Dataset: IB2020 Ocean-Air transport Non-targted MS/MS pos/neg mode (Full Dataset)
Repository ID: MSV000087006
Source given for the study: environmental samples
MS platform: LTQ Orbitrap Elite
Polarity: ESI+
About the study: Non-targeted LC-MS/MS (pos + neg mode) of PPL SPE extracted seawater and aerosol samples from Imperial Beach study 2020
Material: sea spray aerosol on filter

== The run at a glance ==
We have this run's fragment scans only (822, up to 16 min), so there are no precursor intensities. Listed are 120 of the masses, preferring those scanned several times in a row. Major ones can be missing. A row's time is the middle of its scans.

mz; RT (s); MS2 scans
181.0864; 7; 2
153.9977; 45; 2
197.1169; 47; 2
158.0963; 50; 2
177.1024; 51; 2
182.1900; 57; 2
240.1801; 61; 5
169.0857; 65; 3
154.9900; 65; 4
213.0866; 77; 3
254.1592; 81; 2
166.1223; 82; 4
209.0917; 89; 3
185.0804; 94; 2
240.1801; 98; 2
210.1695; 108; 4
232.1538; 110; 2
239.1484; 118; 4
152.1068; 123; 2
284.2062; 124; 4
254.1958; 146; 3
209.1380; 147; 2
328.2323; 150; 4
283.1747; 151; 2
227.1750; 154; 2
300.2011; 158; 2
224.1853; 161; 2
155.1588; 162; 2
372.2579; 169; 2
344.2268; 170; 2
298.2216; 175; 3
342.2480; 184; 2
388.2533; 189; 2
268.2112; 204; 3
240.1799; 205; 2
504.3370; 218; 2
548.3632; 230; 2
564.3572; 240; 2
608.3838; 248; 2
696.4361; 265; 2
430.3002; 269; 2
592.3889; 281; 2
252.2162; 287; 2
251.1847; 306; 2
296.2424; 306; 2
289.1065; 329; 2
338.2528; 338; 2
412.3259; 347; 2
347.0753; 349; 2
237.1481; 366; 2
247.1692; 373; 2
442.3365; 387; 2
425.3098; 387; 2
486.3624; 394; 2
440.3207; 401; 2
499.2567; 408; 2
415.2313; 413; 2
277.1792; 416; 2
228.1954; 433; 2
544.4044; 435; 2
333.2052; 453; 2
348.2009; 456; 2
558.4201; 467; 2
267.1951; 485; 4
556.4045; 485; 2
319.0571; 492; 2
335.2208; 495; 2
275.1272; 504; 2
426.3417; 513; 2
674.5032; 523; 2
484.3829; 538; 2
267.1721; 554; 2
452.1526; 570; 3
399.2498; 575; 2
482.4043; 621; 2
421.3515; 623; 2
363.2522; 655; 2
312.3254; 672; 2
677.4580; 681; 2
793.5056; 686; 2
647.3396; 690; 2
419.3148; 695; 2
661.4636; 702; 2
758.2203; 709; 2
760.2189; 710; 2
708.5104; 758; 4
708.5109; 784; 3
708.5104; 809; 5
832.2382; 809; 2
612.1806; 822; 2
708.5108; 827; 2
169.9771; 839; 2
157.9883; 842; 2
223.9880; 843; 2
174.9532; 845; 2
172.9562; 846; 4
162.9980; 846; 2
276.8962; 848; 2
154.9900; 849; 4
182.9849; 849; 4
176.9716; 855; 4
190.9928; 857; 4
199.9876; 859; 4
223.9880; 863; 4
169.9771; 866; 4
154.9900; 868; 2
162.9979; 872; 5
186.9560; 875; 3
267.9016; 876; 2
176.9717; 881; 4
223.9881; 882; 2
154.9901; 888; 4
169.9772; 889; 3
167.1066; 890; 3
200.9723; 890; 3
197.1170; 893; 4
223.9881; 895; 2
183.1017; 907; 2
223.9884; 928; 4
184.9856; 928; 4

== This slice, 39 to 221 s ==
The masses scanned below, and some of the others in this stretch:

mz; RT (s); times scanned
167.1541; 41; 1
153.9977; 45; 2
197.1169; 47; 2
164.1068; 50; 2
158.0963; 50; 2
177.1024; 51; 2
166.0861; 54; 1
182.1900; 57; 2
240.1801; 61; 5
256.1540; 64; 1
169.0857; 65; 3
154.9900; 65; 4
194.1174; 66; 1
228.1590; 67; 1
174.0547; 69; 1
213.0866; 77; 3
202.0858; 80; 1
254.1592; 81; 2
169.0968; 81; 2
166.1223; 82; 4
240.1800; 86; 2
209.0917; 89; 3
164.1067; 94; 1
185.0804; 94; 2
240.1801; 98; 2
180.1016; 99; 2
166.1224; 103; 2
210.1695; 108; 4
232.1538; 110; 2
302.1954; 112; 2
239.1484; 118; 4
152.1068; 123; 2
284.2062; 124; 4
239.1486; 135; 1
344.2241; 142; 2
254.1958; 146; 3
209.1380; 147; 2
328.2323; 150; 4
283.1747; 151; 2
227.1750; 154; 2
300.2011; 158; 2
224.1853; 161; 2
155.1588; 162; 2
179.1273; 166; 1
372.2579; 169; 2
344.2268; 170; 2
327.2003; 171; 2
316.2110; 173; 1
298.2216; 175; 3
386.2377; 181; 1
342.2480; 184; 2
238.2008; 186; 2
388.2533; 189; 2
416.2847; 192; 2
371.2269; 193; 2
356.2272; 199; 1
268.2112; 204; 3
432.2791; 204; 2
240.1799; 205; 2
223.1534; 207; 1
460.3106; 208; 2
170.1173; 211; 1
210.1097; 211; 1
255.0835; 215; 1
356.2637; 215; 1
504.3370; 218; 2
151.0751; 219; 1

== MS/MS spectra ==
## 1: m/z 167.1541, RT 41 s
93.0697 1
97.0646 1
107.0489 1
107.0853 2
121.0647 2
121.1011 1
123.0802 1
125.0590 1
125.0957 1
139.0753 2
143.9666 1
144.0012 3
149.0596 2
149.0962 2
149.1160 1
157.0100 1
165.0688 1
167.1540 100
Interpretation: Ion formula probably C10H19N2+. Another ion of the same compound would help confirm this.

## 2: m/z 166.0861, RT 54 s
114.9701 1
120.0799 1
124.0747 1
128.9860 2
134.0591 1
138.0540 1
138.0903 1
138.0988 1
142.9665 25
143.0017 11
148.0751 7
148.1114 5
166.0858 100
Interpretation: Likely formula C9H11NO2 ([M+H]+, ion C9H12NO2+).

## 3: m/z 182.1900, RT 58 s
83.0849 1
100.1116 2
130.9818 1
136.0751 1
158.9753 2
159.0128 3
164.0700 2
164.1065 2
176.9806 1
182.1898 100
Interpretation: Ion formula probably C12H24N+.

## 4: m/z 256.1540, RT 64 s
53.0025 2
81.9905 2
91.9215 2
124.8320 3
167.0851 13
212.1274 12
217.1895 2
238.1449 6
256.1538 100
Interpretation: Ion formula probably C13H22NO4+. Another ion of the same compound would help confirm this. Estimated probability 0.81.
Peaks: 256.1538 = C13H22NO4+ precursor; 212.1274 = C11H18NO3+ (C2H4O lost); 167.0851 = C13H11+; 53.0025 = C3HO+

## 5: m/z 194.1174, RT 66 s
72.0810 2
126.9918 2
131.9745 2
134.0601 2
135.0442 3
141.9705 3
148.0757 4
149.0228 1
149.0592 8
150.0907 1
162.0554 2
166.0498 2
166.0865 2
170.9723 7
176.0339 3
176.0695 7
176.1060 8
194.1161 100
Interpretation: Ion formula C11H16NO2+; adduct and structure open. This scan alone may not settle the call.

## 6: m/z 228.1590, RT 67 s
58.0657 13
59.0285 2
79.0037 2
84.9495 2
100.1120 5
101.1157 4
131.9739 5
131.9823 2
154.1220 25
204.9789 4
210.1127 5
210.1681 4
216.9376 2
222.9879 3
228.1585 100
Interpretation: Likely formula C12H21NO3 ([M+H]+, ion C12H22NO3+). Estimated probability 0.75.
Peaks: 228.1585 = C12H22NO3+ precursor; 154.1220 = C9H16NO+ (C3H6O2 lost); 100.1120 = C6H14N+; 58.0657 = C3H8N+

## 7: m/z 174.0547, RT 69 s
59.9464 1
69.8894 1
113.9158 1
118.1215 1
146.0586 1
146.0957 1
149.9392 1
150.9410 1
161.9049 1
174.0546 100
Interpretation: Ion formula C10H8NO2+; adduct and structure open. This scan alone may not settle the call.

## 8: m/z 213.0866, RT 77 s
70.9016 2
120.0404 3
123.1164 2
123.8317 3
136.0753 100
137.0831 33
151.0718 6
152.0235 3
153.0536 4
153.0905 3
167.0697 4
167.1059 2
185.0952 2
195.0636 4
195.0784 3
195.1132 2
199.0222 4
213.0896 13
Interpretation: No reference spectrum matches. Tentative formulas, best first: C9H13N2O4+, score 0.79. If right, neutral C9H12N2O4, [M+H]+. Low-mass fragments fit 136.0753 C8H10NO+. Often a marker: 136.0753 (tyrosine immonium); isomers are possible.

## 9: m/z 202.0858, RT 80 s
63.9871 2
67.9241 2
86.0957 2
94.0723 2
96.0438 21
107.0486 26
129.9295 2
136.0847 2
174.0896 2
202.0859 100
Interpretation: Ion formula probably C12H12NO2+. Estimated probability 0.83.
Peaks: 202.0859 = C12H12NO2+ precursor; 107.0486 = C7H7O+ (C5H5NO lost); 96.0438 = C5H6NO+
Candidates for C12H11NO2 [M+H]+, with the chance of each: 1-[(4-hydroxyphenyl)methyl]pyrrole-2-carbaldehyde, O=Cc1cccn1Cc1ccc(O)cc1: 10%; 4-(pyridin-3-yloxymethyl)phenol, Oc1ccc(COc2cccnc2)cc1: 10%; 1-[(4-hydroxyphenyl)methyl]pyridin-4-one, O=c1ccn(Cc2ccc(O)cc2)cc1: 3%; other: 77%

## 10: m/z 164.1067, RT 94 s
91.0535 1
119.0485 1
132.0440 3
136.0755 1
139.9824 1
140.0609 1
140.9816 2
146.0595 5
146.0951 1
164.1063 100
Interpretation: Likely formula C10H13NO ([M+H]+, ion C10H14NO+).

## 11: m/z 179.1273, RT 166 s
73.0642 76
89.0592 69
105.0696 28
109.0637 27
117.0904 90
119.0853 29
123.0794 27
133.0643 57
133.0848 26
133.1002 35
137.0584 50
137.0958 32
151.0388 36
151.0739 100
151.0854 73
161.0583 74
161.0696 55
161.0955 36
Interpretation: Ion formula C8H19O4+; adduct and structure open.

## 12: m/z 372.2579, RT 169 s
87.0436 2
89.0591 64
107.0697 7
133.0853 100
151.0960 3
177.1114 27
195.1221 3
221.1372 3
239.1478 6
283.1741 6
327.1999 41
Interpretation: Likely formula C16H34O8 ([M+NH4]+, ion C16H38NO8+). Estimated probability 0.95.
Peaks: 327.1999 = C14H31O8+ (C2H7N lost); 283.1741 = C12H27O7+ (C4H11NO lost); 239.1478 = C10H23O6+; 177.1114 = C8H17O4+; 133.0853 = C6H13O3+; 107.0697 = C4H11O3+; 89.0591 = C4H9O2+
Candidates for C16H34O8 [M+NH4]+, with the chance of each: CCOCCOCCOCCOCCOCCOCCOCCO: 20%; other: 80%

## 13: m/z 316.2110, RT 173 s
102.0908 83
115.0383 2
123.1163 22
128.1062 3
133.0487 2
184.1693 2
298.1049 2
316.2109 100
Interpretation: Likely formula C16H29NO5 ([M+H]+, ion C16H30NO5+). Estimated probability 0.90. Likely class: Fatty Acyls.
Peaks: 316.2109 = C16H30NO5+ precursor; 123.1163 = C9H15+; 102.0908 = C5H12NO+
Candidates for C16H29NO5 [M+H]+, with the chance of each: COC(=O)CCC(=O)OCCN1C(C)(C)CC(O)CC1(C)C: 11%; CC1(C)CC(OC(=O)CCCC(=O)O)CC(C)(C)N1CCO (in silico): 3%; COC(=O)CCC(=O)OC1CC(C)(C)N(CCO)C(C)(C)C1 (in silico): 3%; other: 83%

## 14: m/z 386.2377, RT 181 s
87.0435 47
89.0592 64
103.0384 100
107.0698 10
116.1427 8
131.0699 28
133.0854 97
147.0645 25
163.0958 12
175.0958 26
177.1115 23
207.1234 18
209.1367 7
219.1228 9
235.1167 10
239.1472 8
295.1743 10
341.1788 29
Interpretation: Likely formula C16H32O9 ([M+NH4]+, ion C16H36NO9+). Estimated probability 0.96.
Peaks: 341.1788 = C14H29O9+ (C2H7N lost); 295.1743 = C13H27O7+ (C3H9NO2 lost); 239.1472 = C10H23O6+; 177.1115 = C8H17O4+; 175.0958 = C8H15O4+; 163.0958 = C7H15O4+; 147.0645 = C6H11O4+; 133.0854 = C6H13O3+; 131.0699 = C6H11O3+; 107.0698 = C4H11O3+; 103.0384 = C4H7O3+; 89.0592 = C4H9O2+; 87.0435 = C4H7O2+
Candidates for C16H32O9 [M+NH4]+, with the chance of each: CCOC(=O)COCCOCCOCCOCCOCCOCCO: 14%; other: 86%

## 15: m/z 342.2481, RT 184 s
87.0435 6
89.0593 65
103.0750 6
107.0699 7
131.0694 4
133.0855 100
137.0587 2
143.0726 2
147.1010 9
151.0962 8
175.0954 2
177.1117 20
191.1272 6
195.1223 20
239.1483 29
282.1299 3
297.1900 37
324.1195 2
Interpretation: Likely formula C15H32O7 ([M+NH4]+, ion C15H36NO7+). Estimated probability 0.80.
Peaks: 297.1900 = C13H29O7+ (C2H7N lost); 239.1483 = C10H23O6+; 195.1223 = C8H19O5+; 177.1117 = C8H17O4+; 151.0962 = C6H15O4+; 147.1010 = C7H15O3+; 133.0855 = C6H13O3+; 131.0694 = C6H11O3+; 107.0699 = C4H11O3+; 103.0750 = C5H11O2+; 89.0593 = C4H9O2+; 87.0435 = C4H7O2+

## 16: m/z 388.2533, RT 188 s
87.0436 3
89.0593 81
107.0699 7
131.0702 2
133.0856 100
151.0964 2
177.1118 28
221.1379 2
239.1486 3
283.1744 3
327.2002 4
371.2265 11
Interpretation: Octaethylene glycol, OCCOCCOCCOCCOCCOCCOCCOCCO; C16H34O9, [M+NH4]+. No standard was run. Estimated probability 0.90. Likely class: Organooxygen compounds.
Peaks: 371.2265 = C16H35O9+ (NH3 lost); 177.1118 = C8H17O4+ (piece *CCOCCOCCOCCO); 133.0856 = C6H13O3+ (piece *CCOCCOCCO); 107.0699 = C4H11O3+ (piece *OCCOCCO); 89.0593 = C4H9O2+ (piece *CCOCCO)
Candidates for C16H34O9 [M+NH4]+, with the chance of each: Octaethylene glycol, OCCOCCOCCOCCOCCOCCOCCOCCO: 90%; other: 10%

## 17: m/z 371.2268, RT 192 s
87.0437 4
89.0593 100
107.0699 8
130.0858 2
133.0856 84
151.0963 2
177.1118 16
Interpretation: Elutes with scan 16, and together they fit one molecule, C16H34O9, as [M+NH4]+ there and [M+H]+ here. The ion is then C16H35O9+.
Peaks: 177.1118 = C8H17O4+; 133.0856 = C6H13O3+; 107.0699 = C4H11O3+; 89.0593 = C4H9O2+; 87.0437 = C4H7O2+

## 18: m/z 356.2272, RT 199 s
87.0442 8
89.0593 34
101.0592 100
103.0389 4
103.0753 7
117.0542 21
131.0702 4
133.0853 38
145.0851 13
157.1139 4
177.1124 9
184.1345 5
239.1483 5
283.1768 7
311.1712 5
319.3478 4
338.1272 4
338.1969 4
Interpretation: Likely formula C15H30O8 ([M+NH4]+, ion C15H34NO8+). Estimated probability 0.96. Likely class: Organooxygen compounds.
Peaks: 239.1483 = C10H23O6+; 177.1124 = C8H17O4+; 145.0851 = C7H13O3+; 133.0853 = C6H13O3+; 131.0702 = C6H11O3+; 117.0542 = C5H9O3+; 103.0753 = C5H11O2+; 103.0389 = C4H7O3+; 101.0592 = C5H9O2+; 89.0593 = C4H9O2+; 87.0442 = C4H7O2+
Candidates for C15H30O8 [M+NH4]+, with the chance of each: OCCOCCOCCOCCOCCOCCOCC1CO1: 12%; O=CCCOCCOCCOCCOCCOCCOCCO (in silico): 6%; CC(=O)COCCOCCOCCOCCOCCOCCO (in silico): 4%; other: 78%

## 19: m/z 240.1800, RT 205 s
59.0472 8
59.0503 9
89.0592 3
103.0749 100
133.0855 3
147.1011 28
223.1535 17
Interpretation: Tetraglyme, COCCOCCOCCOCCOC; C10H22O5, [M+NH4]+. No standard was run. Estimated probability 0.97.
Peaks: 223.1535 = C10H23O5+ (NH3 lost); 147.1011 = C7H15O3+ (piece *CCOCCOCCOC); 103.0749 = C5H11O2+ (piece *CCOCCOC)
Candidates for C10H22O5 [M+NH4]+, with the chance of each: Tetraglyme, COCCOCCOCCOCCOC: 97%; other: 3%

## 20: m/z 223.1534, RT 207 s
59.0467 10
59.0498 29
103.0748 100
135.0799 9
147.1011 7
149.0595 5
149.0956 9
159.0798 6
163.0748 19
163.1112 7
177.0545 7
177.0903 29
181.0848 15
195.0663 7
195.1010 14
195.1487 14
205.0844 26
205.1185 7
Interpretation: Appears at about the same time as scan 19, and together they fit one molecule, C10H22O5, as [M+NH4]+ there and [M+H]+ here. That would make the ion C10H23O5+.
Peaks: 147.1011 = C7H15O3+ (C3H8O2 lost); 135.0799 = C9H11O+; 103.0748 = C5H11O2+; 59.0498 = C3H7O+
Candidates for C10H22O5 [M+H]+, with the chance of each: Tetraglyme, COCCOCCOCCOCCOC: 14%; other: 86%

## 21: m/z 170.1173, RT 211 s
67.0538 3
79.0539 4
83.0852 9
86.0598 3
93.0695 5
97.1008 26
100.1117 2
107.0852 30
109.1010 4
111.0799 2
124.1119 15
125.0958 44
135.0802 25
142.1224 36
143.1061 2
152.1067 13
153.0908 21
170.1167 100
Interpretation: Ion formula C9H16NO2+; adduct and structure open. Estimated probability 1.00.
Peaks: 170.1167 = C9H16NO2+ precursor; 153.0908 = C9H13O2+ (NH3 lost); 152.1067 = C9H14NO+ (H2O lost); 142.1224 = C8H16NO+ (CO lost); 135.0802 = C9H11O+ (H2O + NH3 lost); 125.0958 = C8H13O+ (CH3NO lost); 124.1119 = C8H14N+ (CH2O2 lost); 111.0799 = C7H11O+ (C2H5NO lost); 109.1010 = C8H13+ (CH3NO2 lost); 107.0852 = C8H11+ (CH5NO2 lost); 100.1117 = C6H14N+ (C3H2O2 lost); 97.1008 = C7H13+ (C2H3NO2 lost); 93.0695 = C7H9+ (C2H7NO2 lost); 86.0598 = C4H8NO+ (C5H8O lost); 83.0852 = C6H11+ (C3H5NO2 lost); 79.0539 = C6H7+ (C3H9NO2 lost); 67.0538 = C5H7+

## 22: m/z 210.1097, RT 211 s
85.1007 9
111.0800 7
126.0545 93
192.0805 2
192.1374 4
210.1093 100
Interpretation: Likely formula C9H17NO3 ([M+Na]+, ion C9H17NNaO3+). Another ion of the same compound would help confirm this. Estimated probability 0.82.
Peaks: 210.1093 = C9H17NNaO3+ precursor; 126.0545 = C6H8NO2+; 111.0800 = C7H11O+ (C2H6NNaO2 lost); 85.1007 = C6H13+

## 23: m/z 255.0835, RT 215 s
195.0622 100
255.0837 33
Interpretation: Likely formula C10H16O6 ([M+Na]+, ion C10H16NaO6+). Estimated probability 0.98.
Peaks: 255.0837 = C10H16NaO6+ precursor; 195.0622 = C8H12NaO4+ (C2H4O2 lost)
Candidates for C10H16O6 [M+Na]+, with the chance of each: 4-acetyloxyoctanedioic acid, CC(=O)OC(CCCC(=O)O)CCC(=O)O: 9%; 3-(2-acetyloxypropan-2-yl)pentanedioic acid, CC(=O)OC(C)(C)C(CC(=O)O)CC(=O)O: 4%; other: 87%

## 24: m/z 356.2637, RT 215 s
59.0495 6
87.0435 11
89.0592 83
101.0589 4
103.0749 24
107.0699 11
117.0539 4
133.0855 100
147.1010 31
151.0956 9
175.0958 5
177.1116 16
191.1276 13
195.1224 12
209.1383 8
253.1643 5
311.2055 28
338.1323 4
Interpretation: Ion formula probably C16H38NO7+. Estimated probability 0.70. Likely class: Organooxygen compounds.
Peaks: 311.2055 = C14H31O7+ (C2H7N lost); 253.1643 = C11H25O6+; 209.1383 = C9H21O5+; 195.1224 = C8H19O5+; 191.1276 = C9H19O4+; 177.1116 = C8H17O4+; 175.0958 = C8H15O4+; 151.0956 = C6H15O4+; 147.1010 = C7H15O3+; 133.0855 = C6H13O3+; 107.0699 = C4H11O3+; 103.0749 = C5H11O2+; 101.0589 = C5H9O2+; 89.0592 = C4H9O2+; 87.0435 = C4H7O2+; 59.0495 = C3H7O+

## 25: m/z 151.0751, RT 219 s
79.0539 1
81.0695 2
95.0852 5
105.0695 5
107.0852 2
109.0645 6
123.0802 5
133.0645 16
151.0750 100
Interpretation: Ion formula C9H11O2+; adduct and structure open. Estimated probability 1.00.
Peaks: 151.0750 = C9H11O2+ precursor; 133.0645 = C9H9O+ (H2O lost); 123.0802 = C8H11O+ (CO lost); 109.0645 = C7H9O+ (C2H2O lost); 107.0852 = C8H11+ (CO2 lost); 105.0695 = C8H9+ (CH2O2 lost); 95.0852 = C7H11+ (C2O2 lost); 81.0695 = C6H9+ (C3H2O2 lost); 79.0539 = C6H7+ (C3H4O2 lost)

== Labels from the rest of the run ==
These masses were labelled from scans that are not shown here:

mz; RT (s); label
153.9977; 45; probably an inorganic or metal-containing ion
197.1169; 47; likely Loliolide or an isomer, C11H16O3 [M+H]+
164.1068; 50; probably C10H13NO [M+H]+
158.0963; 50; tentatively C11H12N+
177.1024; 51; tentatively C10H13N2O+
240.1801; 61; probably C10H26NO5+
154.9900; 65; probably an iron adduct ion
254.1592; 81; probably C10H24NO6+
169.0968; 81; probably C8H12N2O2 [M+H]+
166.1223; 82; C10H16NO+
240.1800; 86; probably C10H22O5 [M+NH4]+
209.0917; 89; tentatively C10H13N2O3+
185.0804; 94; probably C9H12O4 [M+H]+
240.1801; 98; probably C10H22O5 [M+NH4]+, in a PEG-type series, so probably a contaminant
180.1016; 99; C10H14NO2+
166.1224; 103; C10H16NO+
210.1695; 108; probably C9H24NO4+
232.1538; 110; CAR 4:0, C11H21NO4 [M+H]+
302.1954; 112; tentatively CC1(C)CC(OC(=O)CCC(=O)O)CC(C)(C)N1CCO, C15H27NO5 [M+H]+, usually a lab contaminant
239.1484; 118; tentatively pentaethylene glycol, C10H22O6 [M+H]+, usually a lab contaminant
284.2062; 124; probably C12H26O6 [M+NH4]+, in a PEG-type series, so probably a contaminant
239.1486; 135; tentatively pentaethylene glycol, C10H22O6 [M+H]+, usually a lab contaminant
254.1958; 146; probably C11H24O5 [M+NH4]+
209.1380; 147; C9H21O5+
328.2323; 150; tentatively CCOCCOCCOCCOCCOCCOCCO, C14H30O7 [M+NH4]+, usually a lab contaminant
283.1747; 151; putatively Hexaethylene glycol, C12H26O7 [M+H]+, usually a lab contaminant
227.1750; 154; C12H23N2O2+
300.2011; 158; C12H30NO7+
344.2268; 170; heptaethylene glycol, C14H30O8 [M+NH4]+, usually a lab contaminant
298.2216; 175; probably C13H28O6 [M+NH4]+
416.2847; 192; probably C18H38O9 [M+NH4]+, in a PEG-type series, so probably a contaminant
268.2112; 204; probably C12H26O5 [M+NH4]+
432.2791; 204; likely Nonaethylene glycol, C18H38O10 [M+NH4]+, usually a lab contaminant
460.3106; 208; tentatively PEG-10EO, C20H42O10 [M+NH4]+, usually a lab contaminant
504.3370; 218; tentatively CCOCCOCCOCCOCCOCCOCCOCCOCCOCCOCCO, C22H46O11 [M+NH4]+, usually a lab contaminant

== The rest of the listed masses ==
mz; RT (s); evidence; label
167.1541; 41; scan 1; tentatively C10H19N2+
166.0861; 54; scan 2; probably C9H11NO2 [M+H]+
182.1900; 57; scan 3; tentatively C12H24N+
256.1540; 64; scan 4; tentatively C13H22NO4+
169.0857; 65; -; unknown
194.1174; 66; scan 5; probably C11H16NO2+
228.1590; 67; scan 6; probably C12H21NO3 [M+H]+
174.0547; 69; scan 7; probably C10H8NO2+
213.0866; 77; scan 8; unknown
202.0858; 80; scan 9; tentatively C12H12NO2+
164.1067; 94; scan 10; probably C10H13NO [M+H]+
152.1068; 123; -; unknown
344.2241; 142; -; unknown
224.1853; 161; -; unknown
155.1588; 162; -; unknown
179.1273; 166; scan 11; probably C8H19O4+
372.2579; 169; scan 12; probably C16H34O8 [M+NH4]+, in a PEG-type series, so probably a contaminant
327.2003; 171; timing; probably [M+H]+ of the molecule that gives 344.2268 (heptaethylene glycol), usually a lab contaminant
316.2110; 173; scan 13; probably C16H29NO5 [M+H]+
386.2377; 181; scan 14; probably C16H32O9 [M+NH4]+
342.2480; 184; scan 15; probably C15H32O7 [M+NH4]+
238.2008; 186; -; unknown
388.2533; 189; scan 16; Octaethylene glycol, C16H34O9 [M+NH4]+, usually a lab contaminant
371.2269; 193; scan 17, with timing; probably [M+H]+ of the molecule that gives 388.2533 (Octaethylene glycol), usually a lab contaminant
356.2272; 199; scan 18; probably C15H30O8 [M+NH4]+
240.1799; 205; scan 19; Tetraglyme, C10H22O5 [M+NH4]+, usually a lab contaminant
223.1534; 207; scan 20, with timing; probably [M+H]+ of the molecule that gives 240.1799 (Tetraglyme), usually a lab contaminant
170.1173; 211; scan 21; C9H16NO2+
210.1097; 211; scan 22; probably C9H17NO3 [M+Na]+
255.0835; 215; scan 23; probably C10H16O6 [M+Na]+
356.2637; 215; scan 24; tentatively C16H38NO7+
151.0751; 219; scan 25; C9H11O2+

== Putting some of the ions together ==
- At 170 s, 2 masses probably come from one molecule, heptaethylene glycol (C14H30O8), usually a lab contaminant: 344.2268 [M+NH4]+ and 327.2003 [M+H]+.
- At 189 s, 2 masses probably come from one molecule, Octaethylene glycol (C16H34O9), usually a lab contaminant: 388.2533 [M+NH4]+ and 371.2269 [M+H]+.
- At 205 s, 2 masses probably come from one molecule, Tetraglyme (C10H22O5), usually a lab contaminant: 240.1799 [M+NH4]+ and 223.1534 [M+H]+.